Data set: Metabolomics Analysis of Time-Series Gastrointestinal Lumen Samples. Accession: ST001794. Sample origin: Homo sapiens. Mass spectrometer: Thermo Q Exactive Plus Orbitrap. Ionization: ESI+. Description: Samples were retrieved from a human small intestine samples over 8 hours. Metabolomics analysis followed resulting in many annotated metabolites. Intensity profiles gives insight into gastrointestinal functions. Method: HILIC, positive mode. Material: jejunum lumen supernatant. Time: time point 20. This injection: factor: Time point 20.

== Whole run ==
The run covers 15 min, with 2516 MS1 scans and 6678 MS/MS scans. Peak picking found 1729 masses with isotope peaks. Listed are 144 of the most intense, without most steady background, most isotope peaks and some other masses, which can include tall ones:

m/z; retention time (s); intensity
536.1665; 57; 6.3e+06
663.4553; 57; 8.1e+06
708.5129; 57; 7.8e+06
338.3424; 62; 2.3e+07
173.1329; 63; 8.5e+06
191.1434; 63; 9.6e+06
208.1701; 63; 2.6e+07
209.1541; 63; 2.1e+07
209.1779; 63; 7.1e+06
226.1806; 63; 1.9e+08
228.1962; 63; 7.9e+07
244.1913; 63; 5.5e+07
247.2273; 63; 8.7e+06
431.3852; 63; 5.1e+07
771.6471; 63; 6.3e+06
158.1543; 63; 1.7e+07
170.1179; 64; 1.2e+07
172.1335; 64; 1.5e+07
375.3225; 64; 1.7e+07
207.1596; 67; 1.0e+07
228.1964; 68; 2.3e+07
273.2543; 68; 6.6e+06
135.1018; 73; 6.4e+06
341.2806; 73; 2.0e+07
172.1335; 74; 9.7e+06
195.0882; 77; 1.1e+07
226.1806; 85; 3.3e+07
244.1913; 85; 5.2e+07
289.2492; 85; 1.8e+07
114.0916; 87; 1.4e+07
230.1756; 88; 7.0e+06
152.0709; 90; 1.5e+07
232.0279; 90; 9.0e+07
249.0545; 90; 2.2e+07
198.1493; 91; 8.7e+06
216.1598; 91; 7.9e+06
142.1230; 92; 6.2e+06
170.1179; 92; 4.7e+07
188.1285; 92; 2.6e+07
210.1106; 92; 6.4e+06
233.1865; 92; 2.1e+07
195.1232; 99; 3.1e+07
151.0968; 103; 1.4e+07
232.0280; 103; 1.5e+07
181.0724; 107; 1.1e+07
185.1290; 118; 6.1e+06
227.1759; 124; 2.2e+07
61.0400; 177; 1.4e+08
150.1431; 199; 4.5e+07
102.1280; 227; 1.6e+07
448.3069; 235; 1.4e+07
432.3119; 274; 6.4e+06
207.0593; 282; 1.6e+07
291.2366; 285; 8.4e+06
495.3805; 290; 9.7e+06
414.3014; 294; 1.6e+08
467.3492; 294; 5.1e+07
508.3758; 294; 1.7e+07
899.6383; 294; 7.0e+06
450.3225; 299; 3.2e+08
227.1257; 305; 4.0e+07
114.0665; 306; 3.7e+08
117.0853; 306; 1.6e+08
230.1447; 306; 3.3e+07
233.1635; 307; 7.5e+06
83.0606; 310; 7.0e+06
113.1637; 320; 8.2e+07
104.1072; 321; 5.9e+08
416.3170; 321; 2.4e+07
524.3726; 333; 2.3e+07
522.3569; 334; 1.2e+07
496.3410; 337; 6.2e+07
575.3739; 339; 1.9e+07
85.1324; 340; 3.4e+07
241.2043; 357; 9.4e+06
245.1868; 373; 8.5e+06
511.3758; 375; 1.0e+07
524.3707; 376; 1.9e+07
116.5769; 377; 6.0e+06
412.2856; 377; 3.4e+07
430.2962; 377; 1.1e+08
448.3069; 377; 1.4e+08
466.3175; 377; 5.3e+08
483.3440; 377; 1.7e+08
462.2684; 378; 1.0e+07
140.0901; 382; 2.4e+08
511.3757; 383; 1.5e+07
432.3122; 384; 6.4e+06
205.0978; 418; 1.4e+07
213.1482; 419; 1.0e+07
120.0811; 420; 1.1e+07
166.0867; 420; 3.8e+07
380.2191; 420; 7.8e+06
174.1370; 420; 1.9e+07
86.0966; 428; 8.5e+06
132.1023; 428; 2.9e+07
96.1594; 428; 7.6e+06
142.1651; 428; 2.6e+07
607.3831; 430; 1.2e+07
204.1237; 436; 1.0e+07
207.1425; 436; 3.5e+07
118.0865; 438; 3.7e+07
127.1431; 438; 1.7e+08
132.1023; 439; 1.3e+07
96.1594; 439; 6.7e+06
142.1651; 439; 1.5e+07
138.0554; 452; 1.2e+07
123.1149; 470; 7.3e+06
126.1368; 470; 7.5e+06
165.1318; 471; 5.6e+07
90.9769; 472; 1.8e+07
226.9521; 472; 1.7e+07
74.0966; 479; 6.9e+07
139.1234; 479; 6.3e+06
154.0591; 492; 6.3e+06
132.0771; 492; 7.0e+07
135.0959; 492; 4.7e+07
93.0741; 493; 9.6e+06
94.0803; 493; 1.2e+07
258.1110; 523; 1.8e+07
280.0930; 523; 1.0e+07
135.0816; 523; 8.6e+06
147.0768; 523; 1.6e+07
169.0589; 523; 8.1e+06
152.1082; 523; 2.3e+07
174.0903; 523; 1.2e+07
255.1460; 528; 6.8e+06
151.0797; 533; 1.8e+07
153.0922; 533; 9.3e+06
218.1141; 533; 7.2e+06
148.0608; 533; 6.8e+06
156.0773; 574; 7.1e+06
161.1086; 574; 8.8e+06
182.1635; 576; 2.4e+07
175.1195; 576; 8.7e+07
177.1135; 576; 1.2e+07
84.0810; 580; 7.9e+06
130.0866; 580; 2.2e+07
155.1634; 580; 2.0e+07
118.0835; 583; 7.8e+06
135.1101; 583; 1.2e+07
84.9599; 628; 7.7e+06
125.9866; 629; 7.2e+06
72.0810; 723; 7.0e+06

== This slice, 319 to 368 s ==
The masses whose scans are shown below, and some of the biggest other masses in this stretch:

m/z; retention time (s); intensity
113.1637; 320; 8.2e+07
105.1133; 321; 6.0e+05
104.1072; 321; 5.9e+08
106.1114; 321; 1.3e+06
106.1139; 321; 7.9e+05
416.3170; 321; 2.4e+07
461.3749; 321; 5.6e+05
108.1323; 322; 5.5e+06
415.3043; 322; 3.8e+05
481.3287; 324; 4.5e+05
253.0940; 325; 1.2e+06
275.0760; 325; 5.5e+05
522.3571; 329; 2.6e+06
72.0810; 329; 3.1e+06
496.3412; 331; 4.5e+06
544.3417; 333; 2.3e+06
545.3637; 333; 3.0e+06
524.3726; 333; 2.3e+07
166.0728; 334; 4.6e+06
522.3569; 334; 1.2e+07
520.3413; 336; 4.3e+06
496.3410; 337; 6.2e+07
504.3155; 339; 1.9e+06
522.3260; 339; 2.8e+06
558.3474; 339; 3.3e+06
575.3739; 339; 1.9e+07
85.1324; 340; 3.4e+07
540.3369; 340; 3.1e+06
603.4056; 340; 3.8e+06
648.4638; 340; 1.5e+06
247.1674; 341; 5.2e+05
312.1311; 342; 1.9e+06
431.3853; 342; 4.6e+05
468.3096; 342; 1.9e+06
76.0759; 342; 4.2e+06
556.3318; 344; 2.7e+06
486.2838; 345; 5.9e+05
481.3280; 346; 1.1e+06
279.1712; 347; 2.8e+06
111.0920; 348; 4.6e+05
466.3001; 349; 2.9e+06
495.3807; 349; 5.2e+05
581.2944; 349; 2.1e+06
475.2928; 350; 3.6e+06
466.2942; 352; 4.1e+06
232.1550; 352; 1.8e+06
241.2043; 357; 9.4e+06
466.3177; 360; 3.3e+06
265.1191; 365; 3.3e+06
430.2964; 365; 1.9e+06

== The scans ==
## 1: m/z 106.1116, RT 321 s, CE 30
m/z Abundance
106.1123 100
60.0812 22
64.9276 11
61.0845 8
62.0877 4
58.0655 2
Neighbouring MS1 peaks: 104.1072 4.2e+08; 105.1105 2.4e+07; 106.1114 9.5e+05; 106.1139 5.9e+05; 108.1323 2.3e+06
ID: Fragments with one fitting formula: 60.0812 C3H10N+.

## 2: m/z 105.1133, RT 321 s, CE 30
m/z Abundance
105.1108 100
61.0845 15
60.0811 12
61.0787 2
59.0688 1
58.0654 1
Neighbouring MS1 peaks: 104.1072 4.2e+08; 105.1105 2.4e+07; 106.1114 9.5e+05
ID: Fragments with one fitting formula: 60.0811 C3H10N+, 58.0654 C3H8N+.

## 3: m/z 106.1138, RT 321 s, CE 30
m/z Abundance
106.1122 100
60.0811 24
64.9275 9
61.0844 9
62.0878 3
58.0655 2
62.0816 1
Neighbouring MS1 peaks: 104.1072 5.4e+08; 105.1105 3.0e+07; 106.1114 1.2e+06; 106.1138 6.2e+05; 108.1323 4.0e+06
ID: [M]+ of C5H14NO; best candidate, uncertain: Choline, C[N+](C)(C)CCO. The selected precursor is its M+2 isotope peak.

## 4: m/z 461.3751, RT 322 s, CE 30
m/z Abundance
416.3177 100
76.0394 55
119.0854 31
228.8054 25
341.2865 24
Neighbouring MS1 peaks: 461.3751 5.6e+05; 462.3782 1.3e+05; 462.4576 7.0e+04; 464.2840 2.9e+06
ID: Best ion formula, uncertain: C28H49N2O3+. Likely class: Steroids and steroid derivatives.
Peak formulas, by exact mass: 76.0394 = C2H6NO2+; 119.0854 = C9H11+; 416.3177 = C26H42NO3+

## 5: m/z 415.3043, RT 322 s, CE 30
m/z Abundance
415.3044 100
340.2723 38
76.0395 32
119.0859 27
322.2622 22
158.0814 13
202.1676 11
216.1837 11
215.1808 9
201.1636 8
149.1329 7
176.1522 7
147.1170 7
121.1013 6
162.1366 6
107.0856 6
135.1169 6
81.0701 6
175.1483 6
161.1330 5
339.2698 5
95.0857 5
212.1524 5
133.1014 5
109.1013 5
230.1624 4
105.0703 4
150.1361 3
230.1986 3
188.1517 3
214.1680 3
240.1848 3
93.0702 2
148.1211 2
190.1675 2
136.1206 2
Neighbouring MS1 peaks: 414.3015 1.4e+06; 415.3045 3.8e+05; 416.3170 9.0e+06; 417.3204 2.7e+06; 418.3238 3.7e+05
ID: The ion is C26H40NO3+. Likely class: Steroids and steroid derivatives. The selected precursor is its M+1 isotope peak.

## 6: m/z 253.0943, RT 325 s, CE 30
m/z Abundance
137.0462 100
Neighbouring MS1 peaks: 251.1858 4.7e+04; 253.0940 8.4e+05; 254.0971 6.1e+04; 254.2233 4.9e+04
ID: Tentatively Deoxyinosine, O=c1[nH]cnc2c1ncn2C1CC(O)C(CO)O1 or a related isomer (C10H12N4O4, [M+H]+).
Possible structures for C10H12N4O4 [M+H]+ (probability): Deoxyinosine, O=c1[nH]cnc2c1ncn2C1CC(O)C(CO)O1 (0.38); O=c1[nH]cnc2c1ncn2C1OC(CO)CC1O (0.11); O=c1[nH]cnc2c1ncn2C1COC(CO)C1O (0.04); something else (0.47)
Peak formulas, by exact mass: 137.0462 = C5H5N4O+

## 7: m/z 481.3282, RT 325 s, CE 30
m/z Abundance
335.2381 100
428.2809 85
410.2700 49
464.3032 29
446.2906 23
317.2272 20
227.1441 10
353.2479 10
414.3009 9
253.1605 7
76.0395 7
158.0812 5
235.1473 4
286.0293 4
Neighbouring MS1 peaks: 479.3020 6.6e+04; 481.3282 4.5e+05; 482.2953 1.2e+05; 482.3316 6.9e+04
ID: [M+NH4]+ of C26H41NO6; best candidate, uncertain: 7-oxo-glycodeoxycholate, CC(CCC(=O)NCC(=O)O)C1CCC2C3C(=O)CC4CC(O)CCC4(C)C3CC(O)C12C. Likely class: Steroids and steroid derivatives.
Possible structures for C26H41NO6 [M+NH4]+ (probability): 7-oxo-glycodeoxycholate, CC(CCC(=O)NCC(=O)O)C1CCC2C3C(=O)CC4CC(O)CCC4(C)C3CC(O)C12C (0.60); something else (0.40)
Peak formulas, by exact mass: 76.0395 = C2H6NO2+; 158.0812 = C7H12NO3+; 227.1441 = C16H19O+; 317.2272 = C24H29+; 335.2381 = C24H31O+; 353.2479 = C24H33O2+; 410.2700 = C26H36NO3+; 428.2809 = C26H38NO4+; 446.2906 = C26H40NO5+; 464.3032 = C26H42NO6+

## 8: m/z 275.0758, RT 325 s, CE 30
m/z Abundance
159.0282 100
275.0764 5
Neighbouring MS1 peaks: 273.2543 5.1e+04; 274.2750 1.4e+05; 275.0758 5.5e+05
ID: Comes out with scan 6, and the two masses fit one molecule, C10H12N4O4, as [M+H]+ there and [M+Na]+ here. The ion is then C10H12N4NaO4+.
Peak formulas, by exact mass: 159.0282 = C5H4N4NaO+; 275.0764 = precursor

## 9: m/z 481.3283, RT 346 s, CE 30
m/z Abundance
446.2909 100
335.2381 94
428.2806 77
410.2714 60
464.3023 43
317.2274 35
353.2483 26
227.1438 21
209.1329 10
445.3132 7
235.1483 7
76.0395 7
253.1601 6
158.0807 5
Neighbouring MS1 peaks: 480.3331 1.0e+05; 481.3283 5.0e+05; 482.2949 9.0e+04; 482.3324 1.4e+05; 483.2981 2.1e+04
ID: [M+NH4]+ of C26H41NO6; best candidate, uncertain: 7-oxo-glycodeoxycholate, CC(CCC(=O)NCC(=O)O)C1CCC2C3C(=O)CC4CC(O)CCC4(C)C3CC(O)C12C. Likely class: Steroids and steroid derivatives.
Possible structures for C26H41NO6 [M+NH4]+ (probability): 7-oxo-glycodeoxycholate, CC(CCC(=O)NCC(=O)O)C1CCC2C3C(=O)CC4CC(O)CCC4(C)C3CC(O)C12C (0.61); something else (0.39)
Peak formulas, by exact mass: 76.0395 = C2H6NO2+; 158.0807 = C7H12NO3+; 209.1329 = C16H17+; 227.1438 = C16H19O+; 235.1483 = C18H19+; 253.1601 = C18H21O+; 317.2274 = C24H29+; 335.2381 = C24H31O+; 353.2483 = C24H33O2+; 428.2806 = C26H38NO4+; 446.2909 = C26H40NO5+; 464.3023 = C26H42NO6+

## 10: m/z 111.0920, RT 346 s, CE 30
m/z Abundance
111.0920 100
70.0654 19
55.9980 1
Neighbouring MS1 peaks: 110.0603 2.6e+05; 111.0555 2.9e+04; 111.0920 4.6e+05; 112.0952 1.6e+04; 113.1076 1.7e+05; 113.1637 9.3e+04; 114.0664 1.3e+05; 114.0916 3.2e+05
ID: The ion is C6H11N2+. This scan alone may not settle the call.
Peak formulas, by exact mass: 70.0654 = C4H8N+; 111.0920 = precursor

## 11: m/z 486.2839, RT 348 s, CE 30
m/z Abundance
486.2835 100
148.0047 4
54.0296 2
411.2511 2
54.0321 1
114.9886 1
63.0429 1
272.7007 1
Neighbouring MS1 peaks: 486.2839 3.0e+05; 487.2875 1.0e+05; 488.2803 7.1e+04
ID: Elutes with scan 9, and the two masses fit one molecule, C26H41NO6, as [M+NH4]+ there and [M+Na]+ here. So this ion is probably C26H41NNaO6+.

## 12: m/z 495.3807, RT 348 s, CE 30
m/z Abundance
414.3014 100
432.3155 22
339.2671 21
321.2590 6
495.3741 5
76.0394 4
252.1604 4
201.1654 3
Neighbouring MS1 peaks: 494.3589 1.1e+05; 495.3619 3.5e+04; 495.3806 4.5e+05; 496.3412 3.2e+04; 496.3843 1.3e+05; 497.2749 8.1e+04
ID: C28H51N2O5+; most likely C28H47NO5 as [M+NH4]+. No structure assigned. Likely class: Steroids and steroid derivatives.
Possible structures for C28H47NO5 [M+NH4]+ (probability): CCOC(=O)CNC(=O)CCC(C)C1CCC2C3CCC4CC(O)CCC4(C)C3CC(O)C12C (0.06); CCOC(=O)CNC(=O)CCC(C)C1CCC2C3C(O)CC4CC(O)CCC4(C)C3CCC12C (0.06); CCOC1CCC2(C)C(C1)CC(O)C1C2CCC2(C)C(C(C)CCC(=O)NCC(=O)O)CCC12 (in silico) (0.03); something else (0.85)
Peak formulas, by exact mass: 414.3014 = C26H40NO3+

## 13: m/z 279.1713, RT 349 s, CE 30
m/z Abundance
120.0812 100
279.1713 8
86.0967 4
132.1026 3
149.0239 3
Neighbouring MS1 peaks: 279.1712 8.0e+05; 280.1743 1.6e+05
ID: Tentatively H-Phe-Leu-OH, CC(C)CC(NC(=O)C(N)Cc1ccccc1)C(=O)O or a related isomer (C15H22N2O3, [M+H]+). Likely class: Carboxylic acids and derivatives.
Peak formulas, by exact mass: 120.0812 = C8H10N+; 279.1713 = precursor

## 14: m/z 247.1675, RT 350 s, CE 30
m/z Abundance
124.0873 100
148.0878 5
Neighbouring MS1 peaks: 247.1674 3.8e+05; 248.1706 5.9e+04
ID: The ion is C12H19N6+. This scan alone may not settle the call.
Peak formulas, by exact mass: 124.0873 = C6H10N3+; 148.0878 = C8H10N3+

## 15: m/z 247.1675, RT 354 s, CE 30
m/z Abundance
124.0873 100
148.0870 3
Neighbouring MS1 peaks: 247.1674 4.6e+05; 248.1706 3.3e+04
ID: Best ion formula, uncertain: C12H19N6+.
Peak formulas, by exact mass: 124.0873 = C6H10N3+

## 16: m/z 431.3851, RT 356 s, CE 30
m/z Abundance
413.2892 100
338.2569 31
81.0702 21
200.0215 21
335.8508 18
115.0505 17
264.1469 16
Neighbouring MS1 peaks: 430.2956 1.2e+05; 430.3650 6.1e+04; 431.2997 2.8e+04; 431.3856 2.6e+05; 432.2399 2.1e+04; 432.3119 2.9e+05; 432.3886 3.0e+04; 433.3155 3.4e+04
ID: Fragments with one fitting formula: 115.0505 C4H7N2O2+, 81.0702 C6H9+.

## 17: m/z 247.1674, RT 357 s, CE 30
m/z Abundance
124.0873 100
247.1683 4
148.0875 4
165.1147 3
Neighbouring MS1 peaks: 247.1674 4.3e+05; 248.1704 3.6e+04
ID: Best ion formula, uncertain: C12H19N6+.
Peak formulas, by exact mass: 124.0873 = C6H10N3+; 247.1683 = precursor

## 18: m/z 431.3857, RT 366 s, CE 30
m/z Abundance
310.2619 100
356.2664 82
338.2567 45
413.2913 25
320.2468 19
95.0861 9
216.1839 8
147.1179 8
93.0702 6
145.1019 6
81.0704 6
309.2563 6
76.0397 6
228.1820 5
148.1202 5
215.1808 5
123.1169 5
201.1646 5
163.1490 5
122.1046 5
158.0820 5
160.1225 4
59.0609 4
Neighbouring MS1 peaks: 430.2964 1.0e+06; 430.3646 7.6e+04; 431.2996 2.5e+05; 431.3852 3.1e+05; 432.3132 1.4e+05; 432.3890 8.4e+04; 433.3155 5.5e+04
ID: Fragments with one fitting formula: 145.1019 C11H13+, 123.1169 C9H15+, 95.0861 C7H11+, 93.0702 C7H9+, 81.0704 C6H9+, 76.0397 C2H6NO2+.

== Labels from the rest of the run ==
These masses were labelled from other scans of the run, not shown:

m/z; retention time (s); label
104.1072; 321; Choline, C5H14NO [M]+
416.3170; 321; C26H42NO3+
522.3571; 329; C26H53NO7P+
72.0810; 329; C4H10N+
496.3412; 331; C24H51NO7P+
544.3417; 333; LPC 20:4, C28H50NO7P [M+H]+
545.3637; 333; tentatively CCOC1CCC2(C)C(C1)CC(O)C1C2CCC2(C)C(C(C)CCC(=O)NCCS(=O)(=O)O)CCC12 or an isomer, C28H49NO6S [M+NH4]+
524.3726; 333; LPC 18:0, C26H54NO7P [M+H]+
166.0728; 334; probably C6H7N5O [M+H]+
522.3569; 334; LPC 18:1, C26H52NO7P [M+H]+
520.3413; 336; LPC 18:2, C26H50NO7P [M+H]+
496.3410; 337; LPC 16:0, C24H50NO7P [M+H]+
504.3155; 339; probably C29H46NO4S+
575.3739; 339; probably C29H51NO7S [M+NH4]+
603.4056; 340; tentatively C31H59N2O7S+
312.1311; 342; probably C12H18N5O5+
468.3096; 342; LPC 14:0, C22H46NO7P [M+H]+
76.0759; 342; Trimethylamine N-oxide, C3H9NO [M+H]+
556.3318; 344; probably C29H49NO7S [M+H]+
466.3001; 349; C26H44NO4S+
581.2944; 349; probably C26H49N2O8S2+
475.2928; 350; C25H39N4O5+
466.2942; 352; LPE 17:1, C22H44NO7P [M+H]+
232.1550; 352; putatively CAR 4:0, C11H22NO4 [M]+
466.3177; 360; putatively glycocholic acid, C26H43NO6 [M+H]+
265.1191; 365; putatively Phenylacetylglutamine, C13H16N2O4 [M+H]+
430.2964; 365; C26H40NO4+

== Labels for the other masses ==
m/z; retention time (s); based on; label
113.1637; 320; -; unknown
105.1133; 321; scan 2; unknown
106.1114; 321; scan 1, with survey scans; probably an isotope peak of 104.1072
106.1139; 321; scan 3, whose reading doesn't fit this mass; unknown
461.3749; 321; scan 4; tentatively C28H49N2O3+
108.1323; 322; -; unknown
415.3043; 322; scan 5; perhaps an isotope peak of C26H40NO3+
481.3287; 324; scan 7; tentatively 7-oxo-glycodeoxycholate, C26H41NO6 [M+NH4]+
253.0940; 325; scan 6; tentatively Deoxyinosine or an isomer, C10H12N4O4 [M+H]+
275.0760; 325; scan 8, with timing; probably [M+Na]+ of the molecule that gives 253.0940 (tentatively Deoxyinosine or an isomer)
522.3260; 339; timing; probably [M+H-2H2O]+ of the molecule that gives 575.3739 (C29H51NO7S)
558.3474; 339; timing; probably [M+H]+ of the molecule that gives 575.3739 (C29H51NO7S)
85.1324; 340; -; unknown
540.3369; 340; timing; probably [M+H-H2O]+ of the molecule that gives 575.3739 (C29H51NO7S)
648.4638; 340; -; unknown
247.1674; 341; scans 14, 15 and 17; probably C12H19N6+
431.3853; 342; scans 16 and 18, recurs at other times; unknown (perhaps background, or a peak's tail)
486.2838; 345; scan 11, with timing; probably [M+Na]+ of the molecule that gives 481.3280 (tentatively 7-oxo-glycodeoxycholate)
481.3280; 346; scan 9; tentatively 7-oxo-glycodeoxycholate, C26H41NO6 [M+NH4]+
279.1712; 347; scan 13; tentatively H-Phe-Leu-OH or an isomer, C15H22N2O3 [M+H]+
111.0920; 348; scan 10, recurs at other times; probably C6H11N2+ (perhaps background, or a peak's tail)
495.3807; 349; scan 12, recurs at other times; probably C28H47NO5 [M+NH4]+ (perhaps background, or a peak's tail)
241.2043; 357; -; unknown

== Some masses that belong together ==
- At 325 s, 2 masses probably come from one molecule, tentatively Deoxyinosine or an isomer (C10H12N4O4): 253.0940 [M+H]+ and 275.0760 [M+Na]+.
- At 339 s, 4 masses probably come from one molecule, C29H51NO7S: 575.3739 [M+NH4]+, 558.3474 [M+H]+, 540.3369 [M+H-H2O]+ and 522.3260 [M+H-2H2O]+.
- At 346 s, 2 masses probably come from one molecule, tentatively 7-oxo-glycodeoxycholate (C26H41NO6): 481.3280 [M+NH4]+ and 486.2838 [M+Na]+.